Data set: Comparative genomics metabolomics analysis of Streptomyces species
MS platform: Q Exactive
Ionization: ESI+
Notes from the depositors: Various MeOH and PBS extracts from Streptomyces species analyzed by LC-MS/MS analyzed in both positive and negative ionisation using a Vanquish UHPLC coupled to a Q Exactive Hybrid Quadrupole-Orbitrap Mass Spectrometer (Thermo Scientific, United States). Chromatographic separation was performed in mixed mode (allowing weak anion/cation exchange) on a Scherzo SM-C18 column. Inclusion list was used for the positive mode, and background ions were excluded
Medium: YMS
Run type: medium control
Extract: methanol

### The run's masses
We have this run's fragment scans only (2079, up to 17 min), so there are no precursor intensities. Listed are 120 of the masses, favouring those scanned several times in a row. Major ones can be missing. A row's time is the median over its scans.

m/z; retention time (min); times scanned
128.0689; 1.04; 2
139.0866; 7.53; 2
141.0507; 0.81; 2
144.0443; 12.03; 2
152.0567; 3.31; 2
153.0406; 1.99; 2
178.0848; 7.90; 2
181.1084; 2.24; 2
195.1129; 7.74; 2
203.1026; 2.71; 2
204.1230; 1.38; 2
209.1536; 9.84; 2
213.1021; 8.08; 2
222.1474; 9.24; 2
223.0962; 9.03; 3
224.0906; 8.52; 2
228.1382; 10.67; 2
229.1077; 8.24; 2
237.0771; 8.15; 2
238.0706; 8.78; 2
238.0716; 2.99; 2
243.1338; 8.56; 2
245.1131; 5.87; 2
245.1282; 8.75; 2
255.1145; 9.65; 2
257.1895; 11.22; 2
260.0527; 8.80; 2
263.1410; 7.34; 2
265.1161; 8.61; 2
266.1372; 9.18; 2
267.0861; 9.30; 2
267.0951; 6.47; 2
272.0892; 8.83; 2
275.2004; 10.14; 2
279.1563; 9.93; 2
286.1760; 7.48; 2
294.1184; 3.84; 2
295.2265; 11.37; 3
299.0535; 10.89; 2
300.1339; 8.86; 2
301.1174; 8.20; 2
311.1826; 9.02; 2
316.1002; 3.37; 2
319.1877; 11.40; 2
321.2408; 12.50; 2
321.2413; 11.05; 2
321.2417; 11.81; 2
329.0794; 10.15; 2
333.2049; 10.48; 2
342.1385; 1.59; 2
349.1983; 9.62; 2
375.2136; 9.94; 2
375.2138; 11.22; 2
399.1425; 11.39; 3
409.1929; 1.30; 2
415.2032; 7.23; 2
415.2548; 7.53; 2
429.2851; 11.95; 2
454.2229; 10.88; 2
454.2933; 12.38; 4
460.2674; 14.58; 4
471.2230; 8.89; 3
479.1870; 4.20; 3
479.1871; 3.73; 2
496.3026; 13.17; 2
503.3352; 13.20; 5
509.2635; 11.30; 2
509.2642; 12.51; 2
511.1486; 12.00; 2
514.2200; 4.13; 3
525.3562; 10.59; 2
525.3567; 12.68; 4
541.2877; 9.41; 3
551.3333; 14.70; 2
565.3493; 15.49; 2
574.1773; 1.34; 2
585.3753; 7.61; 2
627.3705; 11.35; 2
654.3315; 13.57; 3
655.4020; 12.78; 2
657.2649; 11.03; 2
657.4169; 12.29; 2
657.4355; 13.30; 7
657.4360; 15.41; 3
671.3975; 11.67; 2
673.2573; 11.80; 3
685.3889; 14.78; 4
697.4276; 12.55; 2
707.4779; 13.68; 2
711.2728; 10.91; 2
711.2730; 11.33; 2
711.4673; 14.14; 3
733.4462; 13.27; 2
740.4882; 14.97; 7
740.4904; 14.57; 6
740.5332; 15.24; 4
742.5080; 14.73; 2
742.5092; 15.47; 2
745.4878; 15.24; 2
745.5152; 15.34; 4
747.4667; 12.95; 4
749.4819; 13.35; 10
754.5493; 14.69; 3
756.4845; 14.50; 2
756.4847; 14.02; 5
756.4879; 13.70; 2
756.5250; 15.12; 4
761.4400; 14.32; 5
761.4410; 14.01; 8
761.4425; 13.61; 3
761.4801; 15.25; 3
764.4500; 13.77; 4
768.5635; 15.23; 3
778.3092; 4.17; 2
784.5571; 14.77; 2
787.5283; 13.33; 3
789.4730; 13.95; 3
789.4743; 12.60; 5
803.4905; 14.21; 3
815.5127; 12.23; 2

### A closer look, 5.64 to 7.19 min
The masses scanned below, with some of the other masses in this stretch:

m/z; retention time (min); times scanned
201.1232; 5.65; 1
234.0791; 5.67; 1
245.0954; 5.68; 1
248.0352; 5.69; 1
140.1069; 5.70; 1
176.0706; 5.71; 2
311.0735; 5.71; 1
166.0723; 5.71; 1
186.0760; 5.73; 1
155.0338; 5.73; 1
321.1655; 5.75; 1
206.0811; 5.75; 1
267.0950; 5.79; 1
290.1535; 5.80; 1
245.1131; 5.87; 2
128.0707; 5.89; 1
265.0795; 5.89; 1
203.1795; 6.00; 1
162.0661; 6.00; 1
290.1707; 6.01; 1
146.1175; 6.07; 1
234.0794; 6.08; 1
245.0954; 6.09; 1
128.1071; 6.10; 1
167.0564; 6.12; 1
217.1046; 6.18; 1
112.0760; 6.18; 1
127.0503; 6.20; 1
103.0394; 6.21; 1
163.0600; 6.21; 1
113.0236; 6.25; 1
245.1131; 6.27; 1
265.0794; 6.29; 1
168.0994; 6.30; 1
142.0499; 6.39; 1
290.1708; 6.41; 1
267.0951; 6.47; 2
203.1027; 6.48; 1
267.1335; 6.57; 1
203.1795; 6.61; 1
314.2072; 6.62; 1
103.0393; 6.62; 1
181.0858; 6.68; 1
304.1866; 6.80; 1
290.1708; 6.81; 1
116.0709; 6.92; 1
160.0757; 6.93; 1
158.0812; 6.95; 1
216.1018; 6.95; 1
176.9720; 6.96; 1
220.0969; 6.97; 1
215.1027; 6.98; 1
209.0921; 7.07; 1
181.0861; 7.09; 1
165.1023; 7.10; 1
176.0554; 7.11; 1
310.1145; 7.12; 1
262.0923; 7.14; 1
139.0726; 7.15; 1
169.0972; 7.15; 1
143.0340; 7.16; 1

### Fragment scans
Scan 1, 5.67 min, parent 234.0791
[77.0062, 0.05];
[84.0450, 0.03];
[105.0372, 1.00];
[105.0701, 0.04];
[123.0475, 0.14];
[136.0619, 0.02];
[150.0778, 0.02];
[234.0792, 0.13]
Fragment formulas: 123.0475 C4H11O2S+, 105.0372 C4H9OS+, 77.0062 C2H5OS+. Best ion formula, uncertain: C9H16NO4S+. Confidence 0.61.

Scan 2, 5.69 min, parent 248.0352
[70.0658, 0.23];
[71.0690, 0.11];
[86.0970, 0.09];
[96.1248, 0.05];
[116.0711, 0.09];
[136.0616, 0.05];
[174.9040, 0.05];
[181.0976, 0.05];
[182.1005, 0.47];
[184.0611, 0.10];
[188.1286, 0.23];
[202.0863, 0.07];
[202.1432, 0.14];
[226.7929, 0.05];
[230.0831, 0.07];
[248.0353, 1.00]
Best ion formula, uncertain: C7H15KNO4S+. This ion alone may not settle the call.

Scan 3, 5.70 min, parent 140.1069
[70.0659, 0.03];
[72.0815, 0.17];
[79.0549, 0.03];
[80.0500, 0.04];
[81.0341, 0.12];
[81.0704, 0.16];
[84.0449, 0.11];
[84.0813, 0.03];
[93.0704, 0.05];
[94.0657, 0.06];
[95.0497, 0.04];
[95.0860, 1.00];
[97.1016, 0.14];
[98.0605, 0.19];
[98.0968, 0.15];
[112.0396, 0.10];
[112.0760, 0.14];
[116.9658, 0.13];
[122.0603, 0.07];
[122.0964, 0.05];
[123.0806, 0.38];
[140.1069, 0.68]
Peaks explained: 123.0806 C8H11O+, 98.0605 C5H8NO+, 95.0860 C7H11+, 72.0815 C4H10N+. Composition C8H14NO+; not identified further. Confidence 1.00.

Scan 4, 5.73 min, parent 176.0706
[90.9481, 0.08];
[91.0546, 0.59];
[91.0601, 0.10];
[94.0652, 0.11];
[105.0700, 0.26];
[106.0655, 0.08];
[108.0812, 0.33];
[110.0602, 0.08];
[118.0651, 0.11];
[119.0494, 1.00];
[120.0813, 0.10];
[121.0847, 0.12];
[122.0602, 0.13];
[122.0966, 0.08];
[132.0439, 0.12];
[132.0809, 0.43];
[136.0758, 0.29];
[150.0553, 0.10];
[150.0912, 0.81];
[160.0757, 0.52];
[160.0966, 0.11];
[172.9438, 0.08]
Assigned ions: 132.0809 C9H10N+, 119.0494 C8H7O+, 91.0546 C7H7+. Composition C10H10NO2+; not identified further. Confidence 1.00.
Chance of each structure for C10H11NO3 [M+H-H2O]+:
  2-Methylhippuric Acid, Cc1ccccc1C(=O)NCC(=O)O 0.05
  4-Methylhippuric acid, Cc1ccc(C(=O)NCC(=O)O)cc1 0.04
  Phenylacetylglycine, O=C(O)CNC(=O)Cc1ccccc1 0.04
  3-Methylhippuric acid, Cc1cccc(C(=O)NCC(=O)O)c1 0.03
  other 0.84

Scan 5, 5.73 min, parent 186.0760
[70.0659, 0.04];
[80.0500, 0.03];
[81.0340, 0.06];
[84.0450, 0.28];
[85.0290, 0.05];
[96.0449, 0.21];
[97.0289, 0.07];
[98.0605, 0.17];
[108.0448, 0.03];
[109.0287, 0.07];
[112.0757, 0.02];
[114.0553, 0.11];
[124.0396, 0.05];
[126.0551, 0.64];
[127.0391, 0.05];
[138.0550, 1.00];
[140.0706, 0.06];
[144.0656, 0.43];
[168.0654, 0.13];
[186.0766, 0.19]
Fragments: 144.0656 C6H10NO3+, 138.0550 C7H8NO2+, 126.0551 C6H8NO2+. Composition C8H12NO4+; not identified further. Confidence 1.00. Likely class: Organooxygen compounds.

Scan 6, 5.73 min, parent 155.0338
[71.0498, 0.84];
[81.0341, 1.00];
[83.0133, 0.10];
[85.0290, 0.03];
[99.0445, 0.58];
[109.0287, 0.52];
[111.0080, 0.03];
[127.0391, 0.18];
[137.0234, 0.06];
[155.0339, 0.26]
Assigned product ions: 99.0445 C5H7O2+, 81.0341 C5H5O+, 71.0498 C4H7O+. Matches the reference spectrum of patulin. Formula C7H6O4, ion [M+H]+, structure O=C1C=C2C(=CCOC2O)O1. (Organoheterocyclic compounds / Pyrans)

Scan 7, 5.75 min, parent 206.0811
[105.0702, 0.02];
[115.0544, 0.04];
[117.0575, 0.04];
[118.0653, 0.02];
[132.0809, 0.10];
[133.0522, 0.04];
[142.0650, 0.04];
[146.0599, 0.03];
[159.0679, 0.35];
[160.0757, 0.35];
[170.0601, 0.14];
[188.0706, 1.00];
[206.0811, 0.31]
Peaks explained: 188.0706 C11H10NO2+, 170.0601 C11H8NO+, 160.0757 C10H10NO+, 132.0809 C9H10N+. C11H12NO3+; most likely C11H11NO3 as [M+H]+. No structure assigned. Confidence 0.93.

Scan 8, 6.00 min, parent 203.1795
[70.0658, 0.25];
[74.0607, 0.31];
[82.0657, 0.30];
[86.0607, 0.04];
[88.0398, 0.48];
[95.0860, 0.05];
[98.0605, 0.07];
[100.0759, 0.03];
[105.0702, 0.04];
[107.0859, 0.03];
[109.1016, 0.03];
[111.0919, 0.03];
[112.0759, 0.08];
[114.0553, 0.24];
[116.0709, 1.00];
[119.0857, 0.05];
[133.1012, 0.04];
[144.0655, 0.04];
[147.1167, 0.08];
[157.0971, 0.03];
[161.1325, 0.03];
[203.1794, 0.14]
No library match. Formula: undetermined. By mass alone: 147.1167 C11H15+, 95.0860 C7H11+.

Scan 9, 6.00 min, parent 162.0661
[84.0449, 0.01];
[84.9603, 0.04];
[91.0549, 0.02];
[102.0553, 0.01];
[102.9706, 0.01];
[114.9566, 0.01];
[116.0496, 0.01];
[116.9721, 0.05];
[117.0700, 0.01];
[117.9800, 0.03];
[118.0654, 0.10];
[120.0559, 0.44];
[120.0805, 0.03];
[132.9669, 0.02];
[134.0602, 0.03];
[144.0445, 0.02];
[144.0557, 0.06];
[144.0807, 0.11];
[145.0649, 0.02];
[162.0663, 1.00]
Assigned ions: 144.0557 C8H6N3+, 120.0559 C6H6N3+. C8H8N3O+; most likely C8H7N3O as [M+H]+. No structure assigned. Confidence 0.93.

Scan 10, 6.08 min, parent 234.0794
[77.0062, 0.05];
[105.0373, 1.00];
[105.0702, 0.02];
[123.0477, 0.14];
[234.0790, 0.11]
Fragment formulas: 123.0477 C4H11O2S+, 105.0373 C4H9OS+, 77.0062 C2H5OS+. Best ion formula, uncertain: C9H16NO4S+. Confidence 0.61.

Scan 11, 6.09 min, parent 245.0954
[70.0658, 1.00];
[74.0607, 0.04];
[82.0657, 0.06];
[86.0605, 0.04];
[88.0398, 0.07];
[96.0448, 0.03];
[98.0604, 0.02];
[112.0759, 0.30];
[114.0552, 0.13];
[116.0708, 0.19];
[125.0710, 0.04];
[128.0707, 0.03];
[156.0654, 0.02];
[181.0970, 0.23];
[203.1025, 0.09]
Fragment formulas: 181.0970 C9H13N2O2+, 116.0708 C5H10NO2+, 112.0759 C6H10NO+, 70.0658 C4H8N+. Best ion formula, uncertain: C10H17N2O3S+. Confidence 0.76. Likely class: Carboxylic acids and derivatives.
Chance of each structure for C10H16N2O3S [M+H]+:
  Cyclo(L-Pro-OMet), C[S+]([O-])CCC1NC(=O)C2CCCN2C1=O 0.11
  other 0.89

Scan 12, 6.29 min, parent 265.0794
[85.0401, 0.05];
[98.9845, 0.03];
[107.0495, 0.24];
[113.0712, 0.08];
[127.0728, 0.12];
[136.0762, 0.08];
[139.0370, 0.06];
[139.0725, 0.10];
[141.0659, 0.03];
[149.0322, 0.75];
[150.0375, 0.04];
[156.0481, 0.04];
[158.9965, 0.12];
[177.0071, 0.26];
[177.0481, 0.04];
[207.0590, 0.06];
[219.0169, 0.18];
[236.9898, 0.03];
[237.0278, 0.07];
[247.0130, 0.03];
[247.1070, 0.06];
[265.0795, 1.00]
Assigned ions: 149.0322 C5H6N2NaO2+, 139.0370 C5H8NaO3+, 136.0762 C8H10NO+, 113.0712 C5H9N2O+, 107.0495 C7H7O+, 85.0401 C3H5N2O+. C10H14N2NaO5+; most likely C10H14N2O5 as [M+Na]+. No structure assigned. Confidence 0.99.
Chance of each structure for C10H14N2O5 [M+Na]+:
  Thymidine, Cc1cn(C2CC(O)C(CO)O2)c(=O)[nH]c1=O 0.14
  other 0.86

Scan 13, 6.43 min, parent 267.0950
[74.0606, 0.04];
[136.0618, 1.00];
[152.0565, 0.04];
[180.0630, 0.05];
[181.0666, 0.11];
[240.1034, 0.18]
C10H16N2NaO5+; most likely C10H16N2O5 as [M+Na]+. No structure assigned. This ion alone may not settle the call. Confidence 0.78.

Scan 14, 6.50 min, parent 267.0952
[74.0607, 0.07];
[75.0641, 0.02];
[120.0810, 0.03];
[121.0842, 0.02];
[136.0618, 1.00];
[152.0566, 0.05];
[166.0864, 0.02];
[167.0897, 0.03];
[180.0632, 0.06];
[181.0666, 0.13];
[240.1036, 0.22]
C10H16N2NaO5+; most likely C10H16N2O5 as [M+Na]+. No structure assigned. This ion alone may not settle the call. Confidence 0.77.

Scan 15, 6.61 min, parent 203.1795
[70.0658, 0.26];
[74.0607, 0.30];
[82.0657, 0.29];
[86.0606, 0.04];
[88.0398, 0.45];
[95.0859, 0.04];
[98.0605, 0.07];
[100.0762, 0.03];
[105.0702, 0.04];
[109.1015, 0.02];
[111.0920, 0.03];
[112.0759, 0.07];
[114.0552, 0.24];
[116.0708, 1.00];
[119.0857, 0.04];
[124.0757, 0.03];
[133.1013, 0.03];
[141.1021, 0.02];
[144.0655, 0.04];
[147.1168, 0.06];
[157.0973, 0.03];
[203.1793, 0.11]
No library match. Formula: undetermined. By mass alone: 147.1168 C11H15+.

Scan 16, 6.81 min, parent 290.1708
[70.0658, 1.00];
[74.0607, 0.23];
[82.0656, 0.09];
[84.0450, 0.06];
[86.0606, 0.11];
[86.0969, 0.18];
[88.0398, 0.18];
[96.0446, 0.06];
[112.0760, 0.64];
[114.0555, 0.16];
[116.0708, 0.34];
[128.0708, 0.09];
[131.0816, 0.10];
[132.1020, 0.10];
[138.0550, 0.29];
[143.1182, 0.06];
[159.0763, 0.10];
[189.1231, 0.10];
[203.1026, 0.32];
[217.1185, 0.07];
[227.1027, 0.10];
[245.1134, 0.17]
Fragment formulas: 112.0760 C6H10NO+, 70.0658 C4H8N+. Best ion formula, uncertain: C12H24N3O5+. Confidence 0.71.

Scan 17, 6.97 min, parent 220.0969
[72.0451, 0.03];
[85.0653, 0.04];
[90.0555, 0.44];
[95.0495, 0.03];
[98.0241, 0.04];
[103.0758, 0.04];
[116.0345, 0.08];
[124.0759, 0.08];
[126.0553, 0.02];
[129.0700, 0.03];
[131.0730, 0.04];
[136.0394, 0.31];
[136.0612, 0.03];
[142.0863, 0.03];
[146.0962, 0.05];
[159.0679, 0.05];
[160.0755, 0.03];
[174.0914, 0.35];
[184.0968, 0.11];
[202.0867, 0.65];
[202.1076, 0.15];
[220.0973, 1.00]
Fragment formulas: 202.0867 C12H12NO2+, 174.0914 C11H12NO+, 90.0555 C3H8NO2+. Composition C12H14NO3+; not identified further. Confidence 1.00.

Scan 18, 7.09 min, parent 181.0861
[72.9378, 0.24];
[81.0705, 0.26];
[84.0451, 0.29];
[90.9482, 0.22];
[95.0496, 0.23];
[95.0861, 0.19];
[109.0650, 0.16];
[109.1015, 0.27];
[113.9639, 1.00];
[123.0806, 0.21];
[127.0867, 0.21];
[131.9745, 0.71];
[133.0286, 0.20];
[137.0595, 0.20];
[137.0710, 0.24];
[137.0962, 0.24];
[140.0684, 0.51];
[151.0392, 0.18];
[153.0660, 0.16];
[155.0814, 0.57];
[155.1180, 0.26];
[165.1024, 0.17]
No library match. Formula: undetermined. Mass differences fit CO2 to 137.0962, C3H2O3 to 95.0861. By mass alone: 137.0962 C9H13O+, 137.0710 C7H9N2O+, 109.1015 C8H13+, 95.0496 C6H7O+, 81.0705 C6H9+.

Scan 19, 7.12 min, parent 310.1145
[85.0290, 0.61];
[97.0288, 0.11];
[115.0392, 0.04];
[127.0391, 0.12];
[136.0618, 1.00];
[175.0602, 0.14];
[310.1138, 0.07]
Fragments: 175.0602 C7H11O5+, 136.0618 C5H6N5+, 127.0391 C6H7O3+, 85.0290 C4H5O2+. C12H16N5O5+; most likely C12H15N5O5 as [M+H]+. No structure assigned. Confidence 0.99. Likely class: Purine nucleosides.
Chance of each structure for C12H15N5O5 [M+H]+:
  CC(=O)OC1C(O)C(CO)OC1n1cnc2c(N)ncnc21 0.24
  CC(=O)OC1C(CO)OC(n2cnc3c(N)ncnc32)C1O 0.16
  other 0.60

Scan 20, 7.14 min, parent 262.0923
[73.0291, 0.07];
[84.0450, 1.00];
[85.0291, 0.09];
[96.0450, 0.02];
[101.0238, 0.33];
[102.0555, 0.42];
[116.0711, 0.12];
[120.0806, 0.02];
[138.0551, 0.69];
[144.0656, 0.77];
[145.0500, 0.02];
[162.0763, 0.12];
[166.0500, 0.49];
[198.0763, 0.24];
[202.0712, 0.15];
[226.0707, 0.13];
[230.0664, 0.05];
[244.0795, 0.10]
Assigned ions: 166.0500 C8H8NO3+, 144.0656 C6H10NO3+, 138.0551 C7H8NO2+, 102.0555 C4H8NO2+, 101.0238 C4H5O3+, 84.0450 C4H6NO+. Composition C10H16NO7+; not identified further. Confidence 1.00. Likely class: Carboxylic acids and derivatives.

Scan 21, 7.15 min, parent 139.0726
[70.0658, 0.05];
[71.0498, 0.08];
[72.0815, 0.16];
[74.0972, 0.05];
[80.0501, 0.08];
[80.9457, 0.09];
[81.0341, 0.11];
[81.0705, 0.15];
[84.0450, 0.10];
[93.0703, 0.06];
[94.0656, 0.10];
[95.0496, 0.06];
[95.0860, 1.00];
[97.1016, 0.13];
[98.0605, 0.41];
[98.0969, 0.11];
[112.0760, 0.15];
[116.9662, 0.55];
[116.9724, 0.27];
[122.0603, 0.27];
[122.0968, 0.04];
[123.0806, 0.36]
Best ion formula, uncertain: C4H7N6+. This spectrum alone may not be enough to confirm it. Some main peaks are unassigned, so the spectrum may be mixed.

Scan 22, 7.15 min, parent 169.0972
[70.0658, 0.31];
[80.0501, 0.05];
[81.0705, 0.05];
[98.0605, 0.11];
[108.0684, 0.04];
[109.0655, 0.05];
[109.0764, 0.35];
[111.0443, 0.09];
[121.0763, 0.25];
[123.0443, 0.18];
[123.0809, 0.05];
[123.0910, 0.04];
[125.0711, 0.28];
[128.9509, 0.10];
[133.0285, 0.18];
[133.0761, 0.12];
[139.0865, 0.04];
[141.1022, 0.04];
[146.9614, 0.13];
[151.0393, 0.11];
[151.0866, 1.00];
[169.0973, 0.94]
Fragments: 151.0866 C8H11N2O+, 125.0711 C6H9N2O+, 109.0764 C6H9N2+, 70.0658 C4H8N+. C8H13N2O2+; most likely C8H12N2O2 as [M+H]+. No structure assigned. Confidence 0.80.

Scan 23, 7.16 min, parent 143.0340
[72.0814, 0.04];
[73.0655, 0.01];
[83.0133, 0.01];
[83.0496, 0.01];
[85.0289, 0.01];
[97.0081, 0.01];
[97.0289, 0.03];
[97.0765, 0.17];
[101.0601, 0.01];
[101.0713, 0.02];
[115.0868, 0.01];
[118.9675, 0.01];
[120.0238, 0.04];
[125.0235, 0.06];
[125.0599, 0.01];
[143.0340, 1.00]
Peaks explained: 125.0235 C6H5O3+, 97.0289 C5H5O2+. Composition C6H7O4+; not identified further.

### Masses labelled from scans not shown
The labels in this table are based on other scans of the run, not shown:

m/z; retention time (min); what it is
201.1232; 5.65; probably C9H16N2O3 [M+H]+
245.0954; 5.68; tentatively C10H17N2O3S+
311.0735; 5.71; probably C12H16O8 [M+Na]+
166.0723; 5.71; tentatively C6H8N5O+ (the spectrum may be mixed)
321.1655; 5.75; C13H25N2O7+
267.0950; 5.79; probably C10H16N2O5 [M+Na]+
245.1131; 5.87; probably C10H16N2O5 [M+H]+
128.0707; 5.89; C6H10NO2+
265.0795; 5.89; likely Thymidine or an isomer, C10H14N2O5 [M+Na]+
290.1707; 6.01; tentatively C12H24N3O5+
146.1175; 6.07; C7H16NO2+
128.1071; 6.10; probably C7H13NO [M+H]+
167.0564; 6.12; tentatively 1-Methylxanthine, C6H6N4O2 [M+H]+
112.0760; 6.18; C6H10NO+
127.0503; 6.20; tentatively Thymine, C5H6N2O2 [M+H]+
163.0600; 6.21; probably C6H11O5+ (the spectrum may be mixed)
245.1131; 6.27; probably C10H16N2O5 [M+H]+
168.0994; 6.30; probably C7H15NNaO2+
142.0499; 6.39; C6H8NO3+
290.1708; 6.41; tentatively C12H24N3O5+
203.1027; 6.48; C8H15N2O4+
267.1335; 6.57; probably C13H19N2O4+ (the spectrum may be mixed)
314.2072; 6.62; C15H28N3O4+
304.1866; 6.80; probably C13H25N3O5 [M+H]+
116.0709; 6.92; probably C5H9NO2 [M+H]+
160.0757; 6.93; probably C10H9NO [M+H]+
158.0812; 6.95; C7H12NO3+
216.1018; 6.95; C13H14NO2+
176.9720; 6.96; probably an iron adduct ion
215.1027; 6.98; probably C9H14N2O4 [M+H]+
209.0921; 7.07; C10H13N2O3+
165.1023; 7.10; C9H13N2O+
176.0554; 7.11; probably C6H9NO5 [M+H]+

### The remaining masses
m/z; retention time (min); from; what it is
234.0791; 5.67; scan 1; tentatively C9H16NO4S+
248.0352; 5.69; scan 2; tentatively C7H15KNO4S+
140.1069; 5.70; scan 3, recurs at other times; C8H14NO+ (perhaps background, or a peak's tail)
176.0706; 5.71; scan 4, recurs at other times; C10H10NO2+ (perhaps background, or a peak's tail)
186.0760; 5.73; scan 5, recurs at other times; C8H12NO4+ (perhaps background, or a peak's tail)
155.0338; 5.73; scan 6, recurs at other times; putatively patulin, C7H6O4 [M+H]+ (perhaps background, or a peak's tail)
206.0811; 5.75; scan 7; probably C11H11NO3 [M+H]+
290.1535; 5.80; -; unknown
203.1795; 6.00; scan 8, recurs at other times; unknown (perhaps background, or a peak's tail)
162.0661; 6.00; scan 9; probably C8H7N3O [M+H]+
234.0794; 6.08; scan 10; tentatively C9H16NO4S+
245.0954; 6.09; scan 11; tentatively C10H17N2O3S+
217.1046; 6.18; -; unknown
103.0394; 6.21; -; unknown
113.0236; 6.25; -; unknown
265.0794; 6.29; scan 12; probably C10H14N2O5 [M+Na]+
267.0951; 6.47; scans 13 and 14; probably C10H16N2O5 [M+Na]+
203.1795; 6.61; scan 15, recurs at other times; unknown (perhaps background, or a peak's tail)
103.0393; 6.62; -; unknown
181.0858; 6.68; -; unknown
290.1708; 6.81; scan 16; tentatively C12H24N3O5+
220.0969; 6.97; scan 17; C12H14NO3+
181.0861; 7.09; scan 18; unknown
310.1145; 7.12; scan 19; probably C12H15N5O5 [M+H]+
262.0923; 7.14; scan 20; C10H16NO7+
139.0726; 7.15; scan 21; tentatively C4H7N6+ (the spectrum may be mixed)
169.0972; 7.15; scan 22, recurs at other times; probably C8H12N2O2 [M+H]+ (perhaps background, or a peak's tail)
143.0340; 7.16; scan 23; probably C6H7O4+